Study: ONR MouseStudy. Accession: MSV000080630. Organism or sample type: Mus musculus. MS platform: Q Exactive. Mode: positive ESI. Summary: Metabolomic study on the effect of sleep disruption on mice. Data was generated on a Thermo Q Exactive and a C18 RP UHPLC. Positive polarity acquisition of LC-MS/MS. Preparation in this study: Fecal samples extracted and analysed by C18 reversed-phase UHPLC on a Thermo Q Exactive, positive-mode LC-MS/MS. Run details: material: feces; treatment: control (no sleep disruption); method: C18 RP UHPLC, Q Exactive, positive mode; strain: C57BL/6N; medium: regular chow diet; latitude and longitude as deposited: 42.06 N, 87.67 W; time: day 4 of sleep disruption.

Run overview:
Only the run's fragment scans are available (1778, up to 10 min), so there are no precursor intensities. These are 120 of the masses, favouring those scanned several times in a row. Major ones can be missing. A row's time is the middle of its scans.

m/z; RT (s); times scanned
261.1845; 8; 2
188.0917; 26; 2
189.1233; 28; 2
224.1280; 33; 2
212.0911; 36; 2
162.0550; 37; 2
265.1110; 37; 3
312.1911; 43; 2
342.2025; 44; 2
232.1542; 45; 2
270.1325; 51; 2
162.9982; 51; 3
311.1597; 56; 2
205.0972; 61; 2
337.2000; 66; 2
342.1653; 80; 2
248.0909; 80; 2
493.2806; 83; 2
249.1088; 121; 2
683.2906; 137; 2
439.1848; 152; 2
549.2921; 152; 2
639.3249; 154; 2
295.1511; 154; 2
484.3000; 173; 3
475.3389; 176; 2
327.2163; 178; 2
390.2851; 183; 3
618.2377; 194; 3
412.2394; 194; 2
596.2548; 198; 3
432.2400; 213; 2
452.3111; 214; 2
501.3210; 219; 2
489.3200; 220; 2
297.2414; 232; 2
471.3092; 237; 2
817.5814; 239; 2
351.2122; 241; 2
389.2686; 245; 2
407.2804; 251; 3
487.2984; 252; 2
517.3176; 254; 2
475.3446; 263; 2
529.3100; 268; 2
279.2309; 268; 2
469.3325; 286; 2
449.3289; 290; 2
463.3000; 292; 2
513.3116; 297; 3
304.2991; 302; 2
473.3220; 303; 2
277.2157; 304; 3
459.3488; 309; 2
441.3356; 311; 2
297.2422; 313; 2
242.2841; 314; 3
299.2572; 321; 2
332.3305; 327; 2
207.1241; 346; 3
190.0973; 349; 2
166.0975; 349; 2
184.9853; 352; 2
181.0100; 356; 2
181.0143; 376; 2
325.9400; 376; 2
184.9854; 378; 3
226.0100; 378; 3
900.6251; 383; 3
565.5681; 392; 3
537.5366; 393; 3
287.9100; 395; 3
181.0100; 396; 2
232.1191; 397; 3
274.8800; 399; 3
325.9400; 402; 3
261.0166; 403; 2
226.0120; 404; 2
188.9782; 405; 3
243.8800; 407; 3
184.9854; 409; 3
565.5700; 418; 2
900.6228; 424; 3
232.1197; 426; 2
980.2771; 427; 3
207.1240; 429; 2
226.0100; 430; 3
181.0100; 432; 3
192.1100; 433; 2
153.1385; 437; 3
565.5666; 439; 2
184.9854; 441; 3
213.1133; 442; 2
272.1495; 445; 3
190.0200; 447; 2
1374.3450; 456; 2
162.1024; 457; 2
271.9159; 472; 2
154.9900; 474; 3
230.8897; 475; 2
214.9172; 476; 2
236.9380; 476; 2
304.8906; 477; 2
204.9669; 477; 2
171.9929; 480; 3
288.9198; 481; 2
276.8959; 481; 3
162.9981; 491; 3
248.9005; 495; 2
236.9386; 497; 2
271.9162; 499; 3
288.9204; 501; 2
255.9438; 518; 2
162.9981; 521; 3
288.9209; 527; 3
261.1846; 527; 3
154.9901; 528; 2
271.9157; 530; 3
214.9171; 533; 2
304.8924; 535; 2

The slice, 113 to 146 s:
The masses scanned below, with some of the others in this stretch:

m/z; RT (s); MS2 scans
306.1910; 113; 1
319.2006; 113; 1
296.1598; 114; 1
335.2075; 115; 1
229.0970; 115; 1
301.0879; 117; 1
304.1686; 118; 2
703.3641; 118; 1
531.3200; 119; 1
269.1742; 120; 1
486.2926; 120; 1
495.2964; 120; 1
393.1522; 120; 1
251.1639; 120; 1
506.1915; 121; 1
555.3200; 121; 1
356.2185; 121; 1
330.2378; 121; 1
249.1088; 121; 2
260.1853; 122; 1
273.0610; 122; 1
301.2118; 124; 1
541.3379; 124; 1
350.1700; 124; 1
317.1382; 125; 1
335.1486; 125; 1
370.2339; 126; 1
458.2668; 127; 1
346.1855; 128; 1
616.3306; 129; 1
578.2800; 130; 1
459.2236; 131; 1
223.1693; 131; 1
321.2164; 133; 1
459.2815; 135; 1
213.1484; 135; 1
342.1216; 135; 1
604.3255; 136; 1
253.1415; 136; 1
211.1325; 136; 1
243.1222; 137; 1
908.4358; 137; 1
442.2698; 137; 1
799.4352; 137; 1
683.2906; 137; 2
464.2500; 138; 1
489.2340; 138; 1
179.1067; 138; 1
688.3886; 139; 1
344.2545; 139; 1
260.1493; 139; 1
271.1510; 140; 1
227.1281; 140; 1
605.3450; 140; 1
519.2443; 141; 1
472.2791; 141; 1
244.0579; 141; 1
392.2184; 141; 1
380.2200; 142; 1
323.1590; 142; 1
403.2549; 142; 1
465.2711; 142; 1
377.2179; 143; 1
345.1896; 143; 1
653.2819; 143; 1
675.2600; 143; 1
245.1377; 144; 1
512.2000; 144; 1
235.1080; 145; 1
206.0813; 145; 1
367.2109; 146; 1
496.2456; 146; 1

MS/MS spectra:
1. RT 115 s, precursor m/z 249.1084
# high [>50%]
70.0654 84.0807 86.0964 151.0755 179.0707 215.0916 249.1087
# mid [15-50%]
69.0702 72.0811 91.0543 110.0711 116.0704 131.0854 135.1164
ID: Fragments with one fitting formula: 135.1164 C10H15+, 116.0704 C5H10NO2+, 91.0543 C7H7+, 86.0964 C5H12N+, 84.0807 C5H10N+, 72.0811 C4H10N+, 70.0654 C4H8N+, 69.0702 C5H9+. Commonly read as 91.0543 (benzyl or tropylium), 86.0964 (leucine or isoleucine immonium), 84.0807 (lysine or pipecolate immonium), though other structures fit. No confident formula. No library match.

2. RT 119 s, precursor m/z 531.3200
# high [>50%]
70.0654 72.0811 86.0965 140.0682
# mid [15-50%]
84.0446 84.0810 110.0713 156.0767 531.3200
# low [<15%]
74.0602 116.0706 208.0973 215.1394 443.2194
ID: Best ion formula, uncertain: C28H43N4O6+. Estimated probability 0.54.
Fragment ions: 70.0654 C4H8N+; 72.0811 C4H10N+; 74.0602 C3H8NO+; 84.0446 C4H6NO+; 84.0810 C5H10N+; 86.0965 C5H12N+; 110.0713 C5H8N3+; 116.0706 C5H10NO2+; 140.0682 C5H8N4O+•; 156.0767 C6H10N3O2+; 208.0973 C11H14NO3+; 215.1394 C10H19N2O3+; 443.2194 C24H31N2O6+ loss of C4H12N2; 531.3200 C28H43N4O6+ (precursor)

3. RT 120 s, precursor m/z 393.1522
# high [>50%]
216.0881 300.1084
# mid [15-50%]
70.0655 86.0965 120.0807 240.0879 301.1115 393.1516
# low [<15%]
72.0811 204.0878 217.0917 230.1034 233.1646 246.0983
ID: Tentatively COC(=O)NC(C(=O)OC)C(O)Cc1c(C)nc2n(C)c3nc[nH]c3c(=O)n12 (C16H20N6O6, [M+H]+). Estimated probability 0.64.
Ranked candidates for C16H20N6O6 [M+H]+: 64% COC(=O)NC(C(=O)OC)C(O)Cc1c(C)nc2n(C)c3nc[nH]c3c(=O)n12; 36% none of these
Fragment ions: 70.0655 C4H8N+; 72.0811 C4H10N+; 86.0965 C5H12N+; 120.0807 C8H10N+; 233.1646 C14H21N2O+; 300.1084 C14H14N5O3+ loss of C2H7NO3; 393.1516 C16H21N6O6+ (precursor)

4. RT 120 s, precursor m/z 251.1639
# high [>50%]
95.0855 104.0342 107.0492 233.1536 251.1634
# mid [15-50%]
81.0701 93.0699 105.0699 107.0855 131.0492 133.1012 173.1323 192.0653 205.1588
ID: Precursor loses H2O to 233.1536, CH2O2 to 205.1588. Fragments with one fitting formula: 173.1323 C13H17+, 133.1012 C10H13+, 107.0855 C8H11+, 105.0699 C8H9+, 95.0855 C7H11+, 93.0699 C7H9+, 81.0701 C6H9+. No confident formula. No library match.

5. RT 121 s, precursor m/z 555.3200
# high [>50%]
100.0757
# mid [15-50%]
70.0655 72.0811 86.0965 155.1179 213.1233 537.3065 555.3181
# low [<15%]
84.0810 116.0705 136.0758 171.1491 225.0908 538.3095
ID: Best ion formula, uncertain: C30H43N4O6+. A better scan would help confirm this. Estimated probability 0.59.
Fragment ions: 70.0655 C4H8N+; 72.0811 C4H10N+; 84.0810 C5H10N+; 86.0965 C5H12N+; 100.0757 C5H10NO+; 116.0705 C5H10NO2+; 136.0758 C8H10NO+; 155.1179 C8H15N2O+; 171.1491 C9H19N2O+; 213.1233 C10H17N2O3+; 225.0908 C15H13O2+; 537.3065 C30H41N4O5+ loss of H2O; 555.3181 C30H43N4O6+ (precursor)

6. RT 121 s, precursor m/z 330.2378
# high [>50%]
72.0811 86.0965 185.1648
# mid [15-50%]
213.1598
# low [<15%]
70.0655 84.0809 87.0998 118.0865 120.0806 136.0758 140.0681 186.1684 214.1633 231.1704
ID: C16H32N3O4+; most likely C16H31N3O4 as [M+H]+. No structure assigned. Estimated probability 1.00. Class: Polypeptides.
Ranked candidates for C16H31N3O4 [M+H]+: 11% Leu-Val-Val, CC(C)CC(N)C(=O)NC(C(=O)NC(C(=O)O)C(C)C)C(C)C; 5% Ile-Val-Val, CCC(C)C(N)C(=O)NC(C(=O)NC(C(=O)O)C(C)C)C(C)C; 5% Val-Ile-Val, CCC(C)C(NC(=O)C(N)C(C)C)C(=O)NC(C(=O)O)C(C)C; 3% Val-Leu-Val, CC(C)CC(NC(=O)C(N)C(C)C)C(=O)NC(C(=O)O)C(C)C; 76% none of these
Fragment ions: 70.0655 C4H8N+; 72.0811 C4H10N+; 84.0809 C5H10N+; 86.0965 C5H12N+; 120.0806 C8H10N+; 136.0758 C8H10NO+; 185.1648 C10H21N2O+; 213.1598 C11H21N2O2+; 231.1704 C11H23N2O3+ loss of C5H9NO

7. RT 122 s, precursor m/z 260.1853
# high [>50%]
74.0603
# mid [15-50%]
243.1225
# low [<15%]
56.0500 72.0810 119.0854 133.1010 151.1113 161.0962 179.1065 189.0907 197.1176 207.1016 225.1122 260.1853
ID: Best ion formula, uncertain: C13H26NO4+. Estimated probability 0.74.
Fragment ions: 56.0500 C3H6N+; 72.0810 C4H10N+; 74.0603 C3H8NO+; 119.0854 C9H11+; 133.1010 C10H13+; 161.0962 C11H13O+; 179.1065 C11H15O2+; 260.1853 C13H26NO4+ (precursor)

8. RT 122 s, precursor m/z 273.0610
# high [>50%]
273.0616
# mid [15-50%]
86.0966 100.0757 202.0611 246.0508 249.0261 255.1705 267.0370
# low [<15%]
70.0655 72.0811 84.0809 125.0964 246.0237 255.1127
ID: Best ion formula, uncertain: C12H9N4O4+. A better scan would help confirm this.

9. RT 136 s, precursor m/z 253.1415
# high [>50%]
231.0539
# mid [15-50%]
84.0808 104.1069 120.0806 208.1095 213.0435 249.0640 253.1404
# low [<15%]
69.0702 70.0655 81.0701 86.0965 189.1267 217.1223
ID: Precursor loses CH2O2 + H2O to 189.1267. Fragments with one fitting formula: 120.0806 C8H10N+, 104.1069 C5H14NO+, 86.0965 C5H12N+, 84.0808 C5H10N+, 81.0701 C6H9+, 70.0655 C4H8N+, 69.0702 C5H9+. Commonly read as 120.0806 (phenylalanine immonium), 104.1069 (choline), 84.0808 (lysine or pipecolate immonium), though other structures fit. No confident formula. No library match.

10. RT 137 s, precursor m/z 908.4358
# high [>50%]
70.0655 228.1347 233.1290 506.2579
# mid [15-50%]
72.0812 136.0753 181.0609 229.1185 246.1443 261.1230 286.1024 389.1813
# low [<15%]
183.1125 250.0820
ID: Best ion formula, uncertain: C40H62N9O15+. Estimated probability 0.57.
Fragment ions: 70.0655 C4H8N+; 72.0812 C4H10N+; 136.0753 C8H10NO+; 181.0609 C8H9N2O3+; 183.1125 C9H15N2O2+; 228.1347 C10H18N3O3+; 233.1290 C13H17N2O2+; 246.1443 C10H20N3O4+; 261.1230 C14H17N2O3+

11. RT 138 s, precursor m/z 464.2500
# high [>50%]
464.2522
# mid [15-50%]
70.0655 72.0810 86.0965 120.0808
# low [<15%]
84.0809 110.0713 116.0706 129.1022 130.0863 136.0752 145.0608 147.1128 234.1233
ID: C22H34N5O6+; most likely C22H33N5O6 as [M+H]+. No structure assigned. Estimated probability 0.81. Class: Polypeptides. A better scan would help confirm this.
Ranked candidates for C22H33N5O6 [M+H]+: 12% CCC(C)C(NC(=O)C(C)NC(=O)CNC(=O)C(N)Cc1ccccc1)C(=O)NCC(=O)O (in silico); 88% none of these
Fragment ions: 70.0655 C4H8N+; 72.0810 C4H10N+; 84.0809 C5H10N+; 86.0965 C5H12N+; 110.0713 C5H8N3+; 116.0706 C5H10NO2+; 120.0808 C8H10N+; 129.1022 C6H13N2O+; 130.0863 C6H12NO2+; 136.0752 C8H10NO+; 145.0608 C5H9N2O3+; 147.1128 C6H15N2O2+; 234.1233 C12H16N3O2+; 464.2522 C22H34N5O6+ (precursor)

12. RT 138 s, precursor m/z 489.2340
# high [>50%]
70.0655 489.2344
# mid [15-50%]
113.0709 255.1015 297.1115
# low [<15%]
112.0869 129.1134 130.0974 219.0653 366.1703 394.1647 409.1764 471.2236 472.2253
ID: Best ion formula, uncertain: C24H33N4O7+. A better scan would help confirm this. Estimated probability 0.72.
Fragment ions: 70.0655 C4H8N+; 112.0869 C5H10N3+; 113.0709 C5H9N2O+; 129.1134 C5H13N4+; 130.0974 C5H12N3O+; 255.1015 C16H15O3+; 297.1115 C18H17O4+; 366.1703 C22H24NO4+; 394.1647 C23H24NO5+; 409.1764 C23H25N2O5+; 471.2236 C24H31N4O6+ loss of H2O; 489.2344 C24H33N4O7+ (precursor)

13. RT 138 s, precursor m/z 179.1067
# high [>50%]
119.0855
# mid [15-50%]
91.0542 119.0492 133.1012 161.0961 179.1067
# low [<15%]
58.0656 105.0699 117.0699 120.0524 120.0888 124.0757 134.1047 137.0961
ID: C11H15O2+; most likely C11H14O2 as [M+H]+. No structure assigned. Estimated probability 0.76.
Fragment ions: 91.0542 C7H7+ loss of C4H8O2; 105.0699 C8H9+ loss of C3H6O2; 117.0699 C9H9+ loss of C2H6O2; 119.0492 C8H7O+ loss of C3H8O; 119.0855 C9H11+ loss of C2H4O2; 133.1012 C10H13+ loss of CH2O2; 137.0961 C9H13O+ loss of C2H2O; 161.0961 C11H13O+ loss of H2O; 179.1067 C11H15O2+ (precursor)

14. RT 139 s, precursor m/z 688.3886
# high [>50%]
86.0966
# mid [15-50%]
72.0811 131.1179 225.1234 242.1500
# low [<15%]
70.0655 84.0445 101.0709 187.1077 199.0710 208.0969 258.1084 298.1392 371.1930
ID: C30H54N7O11+; most likely C30H53N7O11 as [M+H]+. No structure assigned. Estimated probability 0.75.
Fragment ions: 70.0655 C4H8N+; 72.0811 C4H10N+; 84.0445 C4H6NO+; 86.0966 C5H12N+; 101.0709 C4H9N2O+; 131.1179 C6H15N2O+; 187.1077 C8H15N2O3+; 199.0710 C8H11N2O4+; 208.0969 C11H14NO3+; 225.1234 C11H17N2O3+; 242.1500 C11H20N3O3+

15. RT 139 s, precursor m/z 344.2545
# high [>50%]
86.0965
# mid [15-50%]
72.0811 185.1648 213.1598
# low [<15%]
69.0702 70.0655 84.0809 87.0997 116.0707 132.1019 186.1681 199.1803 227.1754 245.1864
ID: C17H34N3O4+; most likely C17H33N3O4 as [M+H]+. No structure assigned. Estimated probability 0.98. Class: Polypeptides.
Ranked candidates for C17H33N3O4 [M+H]+: 6% Val-Ile-Ile, CCC(C)C(NC(=O)C(NC(=O)C(N)C(C)C)C(C)CC)C(=O)O; 4% Val-Ile-Leu, CCC(C)C(NC(=O)C(N)C(C)C)C(=O)NC(CC(C)C)C(=O)O; 3% Val-Leu-Ile, CCC(C)C(NC(=O)C(CC(C)C)NC(=O)C(N)C(C)C)C(=O)O; 87% none of these
Fragment ions: 70.0655 C4H8N+; 72.0811 C4H10N+; 84.0809 C5H10N+; 86.0965 C5H12N+; 132.1019 C6H14NO2+; 185.1648 C10H21N2O+; 199.1803 C11H23N2O+; 213.1598 C11H21N2O2+; 245.1864 C12H25N2O3+ loss of C5H9NO

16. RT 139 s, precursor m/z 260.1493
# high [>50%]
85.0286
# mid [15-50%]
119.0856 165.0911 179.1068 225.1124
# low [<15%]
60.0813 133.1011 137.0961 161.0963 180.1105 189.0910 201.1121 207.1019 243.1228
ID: CAR 5:1;O, C12H21NO5, [M+H]+; acylcarnitine by its class-specific fragments.
Fragment ions: 60.0813 C3H10N+; 85.0286 C4H5O2+; 119.0856 C9H11+; 133.1011 C10H13+; 137.0961 C9H13O+; 161.0963 C11H13O+; 165.0911 C10H13O2+; 179.1068 C11H15O2+; 189.0910 C12H13O2+; 201.1121 C10H17O4+ loss of C2H5NO; 207.1019 C12H15O3+ loss of 2 H2O + NH3; 225.1124 C12H17O4+ loss of H2O + NH3; 243.1228 C12H19O5+ loss of NH3

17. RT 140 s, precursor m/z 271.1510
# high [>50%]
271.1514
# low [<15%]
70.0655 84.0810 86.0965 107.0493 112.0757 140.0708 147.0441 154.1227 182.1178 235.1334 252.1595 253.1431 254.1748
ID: Fragments with one fitting formula: 86.0965 C5H12N+, 70.0655 C4H8N+. Commonly read as 86.0965 (leucine or isoleucine immonium), 70.0655 (proline immonium), though other structures fit. No confident formula. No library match.

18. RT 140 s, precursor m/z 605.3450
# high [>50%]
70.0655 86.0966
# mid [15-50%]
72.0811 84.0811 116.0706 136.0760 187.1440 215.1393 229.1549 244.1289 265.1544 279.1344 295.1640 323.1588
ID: Best ion formula, uncertain: C26H49N6O10+. This ion alone may not settle the call. Estimated probability 0.70.
Fragment ions: 70.0655 C4H8N+; 72.0811 C4H10N+; 84.0811 C5H10N+; 86.0966 C5H12N+; 116.0706 C5H10NO2+; 136.0760 C8H10NO+; 187.1440 C9H19N2O2+; 215.1393 C10H19N2O3+; 229.1549 C11H21N2O3+; 244.1289 C10H18N3O4+; 265.1544 C14H21N2O3+

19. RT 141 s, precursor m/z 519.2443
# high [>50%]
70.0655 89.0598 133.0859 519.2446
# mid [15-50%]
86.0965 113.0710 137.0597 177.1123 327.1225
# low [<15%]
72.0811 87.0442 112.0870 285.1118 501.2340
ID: Fragments with one fitting formula: 113.0710 C5H9N2O+, 89.0598 C4H9O2+, 87.0442 C4H7O2+, 86.0965 C5H12N+, 72.0811 C4H10N+, 70.0655 C4H8N+. Commonly read as 89.0598 (polyethylene glycol unit), 86.0965 (leucine or isoleucine immonium), 70.0655 (proline immonium), though other structures fit. Formula candidates: C25H35N4O8+, score 0.14. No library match.

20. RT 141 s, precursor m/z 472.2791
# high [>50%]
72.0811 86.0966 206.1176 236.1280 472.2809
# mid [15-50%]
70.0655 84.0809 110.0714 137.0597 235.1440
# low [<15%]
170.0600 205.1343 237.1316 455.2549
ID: C26H38N3O5+; most likely C26H37N3O5 as [M+H]+. No structure assigned. A better scan would help confirm this. Estimated probability 0.88.
Ranked candidates for C26H37N3O5 [M+H]+: 11% COc1cc(CCC(=O)NCCCN(CCCCN)C(=O)CCc2ccc(O)cc2)ccc1O (in silico); 4% COc1cc(CCC(=O)N(CCCCN)CCCNC(=O)CCc2ccc(O)cc2)ccc1O (in silico); 85% none of these
Fragment ions: 70.0655 C4H8N+; 72.0811 C4H10N+; 84.0809 C5H10N+; 86.0966 C5H12N+; 110.0714 C5H8N3+; 137.0597 C8H9O2+; 170.0600 C11H8NO+; 205.1343 C12H17N2O+; 206.1176 C12H16NO2+; 235.1440 C13H19N2O2+; 236.1280 C13H18NO3+; 455.2549 C26H35N2O5+ loss of NH3; 472.2809 C26H38N3O5+ (precursor)

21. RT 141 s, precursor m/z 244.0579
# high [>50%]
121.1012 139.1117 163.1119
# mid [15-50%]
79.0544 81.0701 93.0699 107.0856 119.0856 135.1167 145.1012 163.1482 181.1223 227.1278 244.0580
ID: The ion is C11H11NNaO4+. This ion alone may not settle the call. Much of the strong signal is not assigned to this ion.

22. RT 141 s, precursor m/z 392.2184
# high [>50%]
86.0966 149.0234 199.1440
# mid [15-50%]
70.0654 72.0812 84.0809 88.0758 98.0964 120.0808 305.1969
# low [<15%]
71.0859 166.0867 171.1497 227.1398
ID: Best ion formula, uncertain: C20H30N3O5+. Estimated probability 0.56.
Fragment ions: 70.0654 C4H8N+; 71.0859 C5H11+; 72.0812 C4H10N+; 84.0809 C5H10N+; 86.0966 C5H12N+; 88.0758 C4H10NO+; 98.0964 C6H12N+; 120.0808 C8H10N+; 149.0234 C8H5O3+; 166.0867 C9H12NO2+; 171.1497 C9H19N2O+; 199.1440 C10H19N2O2+; 227.1398 C11H19N2O3+; 305.1969 C18H27NO3+•

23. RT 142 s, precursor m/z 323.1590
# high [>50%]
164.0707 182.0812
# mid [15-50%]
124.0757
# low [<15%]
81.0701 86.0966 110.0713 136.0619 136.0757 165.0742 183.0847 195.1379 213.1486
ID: Best ion formula, uncertain: C16H23N2O5+. Estimated probability 0.51.
Fragment ions: 86.0966 C5H12N+; 124.0757 C7H10NO+; 136.0757 C8H10NO+; 164.0707 C9H10NO2+; 182.0812 C9H12NO3+; 195.1379 C12H19O2+; 213.1486 C12H21O3+

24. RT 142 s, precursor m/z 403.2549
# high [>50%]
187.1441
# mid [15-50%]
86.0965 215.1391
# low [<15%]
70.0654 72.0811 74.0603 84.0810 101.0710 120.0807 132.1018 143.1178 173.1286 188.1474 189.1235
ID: C18H35N4O6+; most likely C18H34N4O6 as [M+H]+. No structure assigned. Estimated probability 0.88.
Fragment ions: 70.0654 C4H8N+; 72.0811 C4H10N+; 74.0603 C3H8NO+; 84.0810 C5H10N+; 86.0965 C5H12N+; 101.0710 C4H9N2O+; 120.0807 C8H10N+; 132.1018 C6H14NO2+; 143.1178 C7H15N2O+; 173.1286 C8H17N2O2+; 187.1441 C9H19N2O2+; 189.1235 C8H17N2O3+; 215.1391 C10H19N2O3+

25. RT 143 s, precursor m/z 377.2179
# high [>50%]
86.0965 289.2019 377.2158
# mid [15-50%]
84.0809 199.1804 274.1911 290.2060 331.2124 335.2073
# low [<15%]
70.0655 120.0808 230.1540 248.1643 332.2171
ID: Precursor loses C2H2O to 335.2073, CH2O2 to 331.2124. Formula candidates: C19H29N4O4+, score 0.57. If right, neutral C19H28N4O4, [M+H]+. Under C19H29N4O4+: peaks explained: 335.2073 C17H27N4O3+, 331.2124 C18H27N4O2+, 289.2019 C16H25N4O+, 274.1911 C16H24N3O+, 248.1643 C15H22NO2+, 230.1540 C15H20NO+, 199.1804 C11H23N2O+, 120.0808 C8H10N+, 86.0965 C5H12N+, 84.0809 C5H10N+, 70.0655 C4H8N+. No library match.

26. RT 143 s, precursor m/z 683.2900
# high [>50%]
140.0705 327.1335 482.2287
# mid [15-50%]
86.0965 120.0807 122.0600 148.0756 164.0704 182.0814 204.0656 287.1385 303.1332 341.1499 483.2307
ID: Best ion formula, uncertain: C29H43N6O13+. This spectrum alone may not be enough to confirm it. Estimated probability 0.59.
Fragment ions: 86.0965 C5H12N+; 120.0807 C8H10N+; 122.0600 C7H8NO+; 140.0705 C7H10NO2+; 148.0756 C9H10NO+; 164.0704 C9H10NO2+; 182.0814 C9H12NO3+; 204.0656 C11H10NO3+; 287.1385 C16H19N2O3+

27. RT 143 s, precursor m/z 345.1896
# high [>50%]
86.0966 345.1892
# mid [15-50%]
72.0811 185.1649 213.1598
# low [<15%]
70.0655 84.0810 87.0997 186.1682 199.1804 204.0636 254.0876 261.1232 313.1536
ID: Fragments with one fitting formula: 86.0966 C5H12N+, 84.0810 C5H10N+, 72.0811 C4H10N+, 70.0655 C4H8N+. Commonly read as 86.0966 (leucine or isoleucine immonium), though other structures fit. No confident formula. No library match.

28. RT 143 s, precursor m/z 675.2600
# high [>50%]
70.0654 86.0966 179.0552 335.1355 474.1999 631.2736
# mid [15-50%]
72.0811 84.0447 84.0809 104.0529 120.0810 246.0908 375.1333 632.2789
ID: Precursor loses CO2 to 631.2736. Fragments with one fitting formula: 120.0810 C8H10N+, 86.0966 C5H12N+, 84.0809 C5H10N+, 84.0447 C4H6NO+, 72.0811 C4H10N+, 70.0654 C4H8N+. Commonly read as 120.0810 (phenylalanine immonium), 86.0966 (leucine or isoleucine immonium), 84.0809 (lysine or pipecolate immonium), though other structures fit. No confident formula. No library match.

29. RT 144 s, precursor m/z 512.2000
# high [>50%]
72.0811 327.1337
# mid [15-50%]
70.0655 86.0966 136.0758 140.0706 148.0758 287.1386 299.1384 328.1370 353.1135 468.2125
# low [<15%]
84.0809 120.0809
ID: Best ion formula, uncertain: C26H30N3O8+. Estimated probability 0.75.
Fragment ions: 70.0655 C4H8N+; 72.0811 C4H10N+; 84.0809 C5H10N+; 86.0966 C5H12N+; 120.0809 C8H10N+; 136.0758 C8H10NO+; 140.0706 C7H10NO2+; 148.0758 C9H10NO+; 287.1386 C16H19N2O3+; 299.1384 C17H19N2O3+; 327.1337 C18H19N2O4+; 353.1135 C19H17N2O5+; 468.2125 C25H30N3O6+ loss of CO2

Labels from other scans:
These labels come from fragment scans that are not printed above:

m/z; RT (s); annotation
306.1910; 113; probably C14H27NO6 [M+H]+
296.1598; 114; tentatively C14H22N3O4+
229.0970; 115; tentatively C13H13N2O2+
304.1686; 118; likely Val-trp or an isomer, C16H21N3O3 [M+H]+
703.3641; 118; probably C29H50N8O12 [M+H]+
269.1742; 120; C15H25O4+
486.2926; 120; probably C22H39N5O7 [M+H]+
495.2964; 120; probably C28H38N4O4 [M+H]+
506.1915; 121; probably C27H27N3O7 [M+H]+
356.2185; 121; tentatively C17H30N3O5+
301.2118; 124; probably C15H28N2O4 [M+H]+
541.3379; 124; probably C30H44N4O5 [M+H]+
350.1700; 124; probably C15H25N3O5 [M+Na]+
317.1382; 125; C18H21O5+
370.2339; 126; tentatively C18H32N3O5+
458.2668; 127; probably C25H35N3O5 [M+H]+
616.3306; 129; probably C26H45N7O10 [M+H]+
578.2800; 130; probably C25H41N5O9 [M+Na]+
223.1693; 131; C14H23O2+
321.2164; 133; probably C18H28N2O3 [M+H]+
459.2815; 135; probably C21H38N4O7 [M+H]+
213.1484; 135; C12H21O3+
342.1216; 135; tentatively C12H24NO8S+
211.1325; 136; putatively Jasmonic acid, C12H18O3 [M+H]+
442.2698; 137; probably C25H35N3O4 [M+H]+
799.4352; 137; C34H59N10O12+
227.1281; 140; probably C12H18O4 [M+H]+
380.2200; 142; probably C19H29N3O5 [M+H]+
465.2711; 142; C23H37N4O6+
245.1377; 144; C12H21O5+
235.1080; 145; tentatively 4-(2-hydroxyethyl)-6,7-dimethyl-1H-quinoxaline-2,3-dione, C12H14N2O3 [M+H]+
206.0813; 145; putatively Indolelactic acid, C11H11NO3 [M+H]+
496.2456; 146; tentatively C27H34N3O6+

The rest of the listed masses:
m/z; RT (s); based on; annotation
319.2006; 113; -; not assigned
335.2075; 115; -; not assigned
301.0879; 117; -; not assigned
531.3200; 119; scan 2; tentatively C28H43N4O6+
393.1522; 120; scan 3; tentatively COC(=O)NC(C(=O)OC)C(O)Cc1c(C)nc2n(C)c3nc[nH]c3c(=O)n12, C16H20N6O6 [M+H]+
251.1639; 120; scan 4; not assigned
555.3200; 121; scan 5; tentatively C30H43N4O6+
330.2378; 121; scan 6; probably C16H31N3O4 [M+H]+
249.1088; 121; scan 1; not assigned
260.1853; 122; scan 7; tentatively C13H26NO4+
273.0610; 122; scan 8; tentatively C12H9N4O4+
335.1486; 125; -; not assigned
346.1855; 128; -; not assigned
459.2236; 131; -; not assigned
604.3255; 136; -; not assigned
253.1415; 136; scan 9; not assigned
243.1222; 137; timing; probably [M+H-NH3]+ of the molecule that gives 260.1493 (CAR 5:1;O)
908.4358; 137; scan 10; tentatively C40H62N9O15+
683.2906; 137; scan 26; tentatively C29H43N6O13+
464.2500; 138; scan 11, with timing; probably C22H33N5O6 [M+H]+, though it may just be [M+Na]+ of the molecule that gives 442.2698 (C25H35N3O4)
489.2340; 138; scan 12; tentatively C24H33N4O7+
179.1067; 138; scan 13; probably C11H14O2 [M+H]+
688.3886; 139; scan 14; probably C30H53N7O11 [M+H]+
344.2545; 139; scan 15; probably C17H33N3O4 [M+H]+
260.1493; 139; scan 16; CAR 5:1;O, C12H21NO5 [M+H]+
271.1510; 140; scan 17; not assigned
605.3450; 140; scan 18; tentatively C26H49N6O10+
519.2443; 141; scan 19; not assigned
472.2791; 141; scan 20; probably C26H37N3O5 [M+H]+
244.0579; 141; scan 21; probably C11H11NNaO4+ (the spectrum may be mixed)
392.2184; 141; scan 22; tentatively C20H30N3O5+
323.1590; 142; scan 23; tentatively C16H23N2O5+
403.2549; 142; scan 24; probably C18H34N4O6 [M+H]+
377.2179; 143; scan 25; not assigned
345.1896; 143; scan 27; not assigned
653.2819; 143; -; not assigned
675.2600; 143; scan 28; not assigned
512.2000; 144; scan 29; tentatively C26H30N3O8+
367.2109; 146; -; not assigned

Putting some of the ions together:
- At 139 s, 2 masses probably come from one molecule, CAR 5:1;O (C12H21NO5): 260.1493 [M+H]+ and 243.1222 [M+H-NH3]+.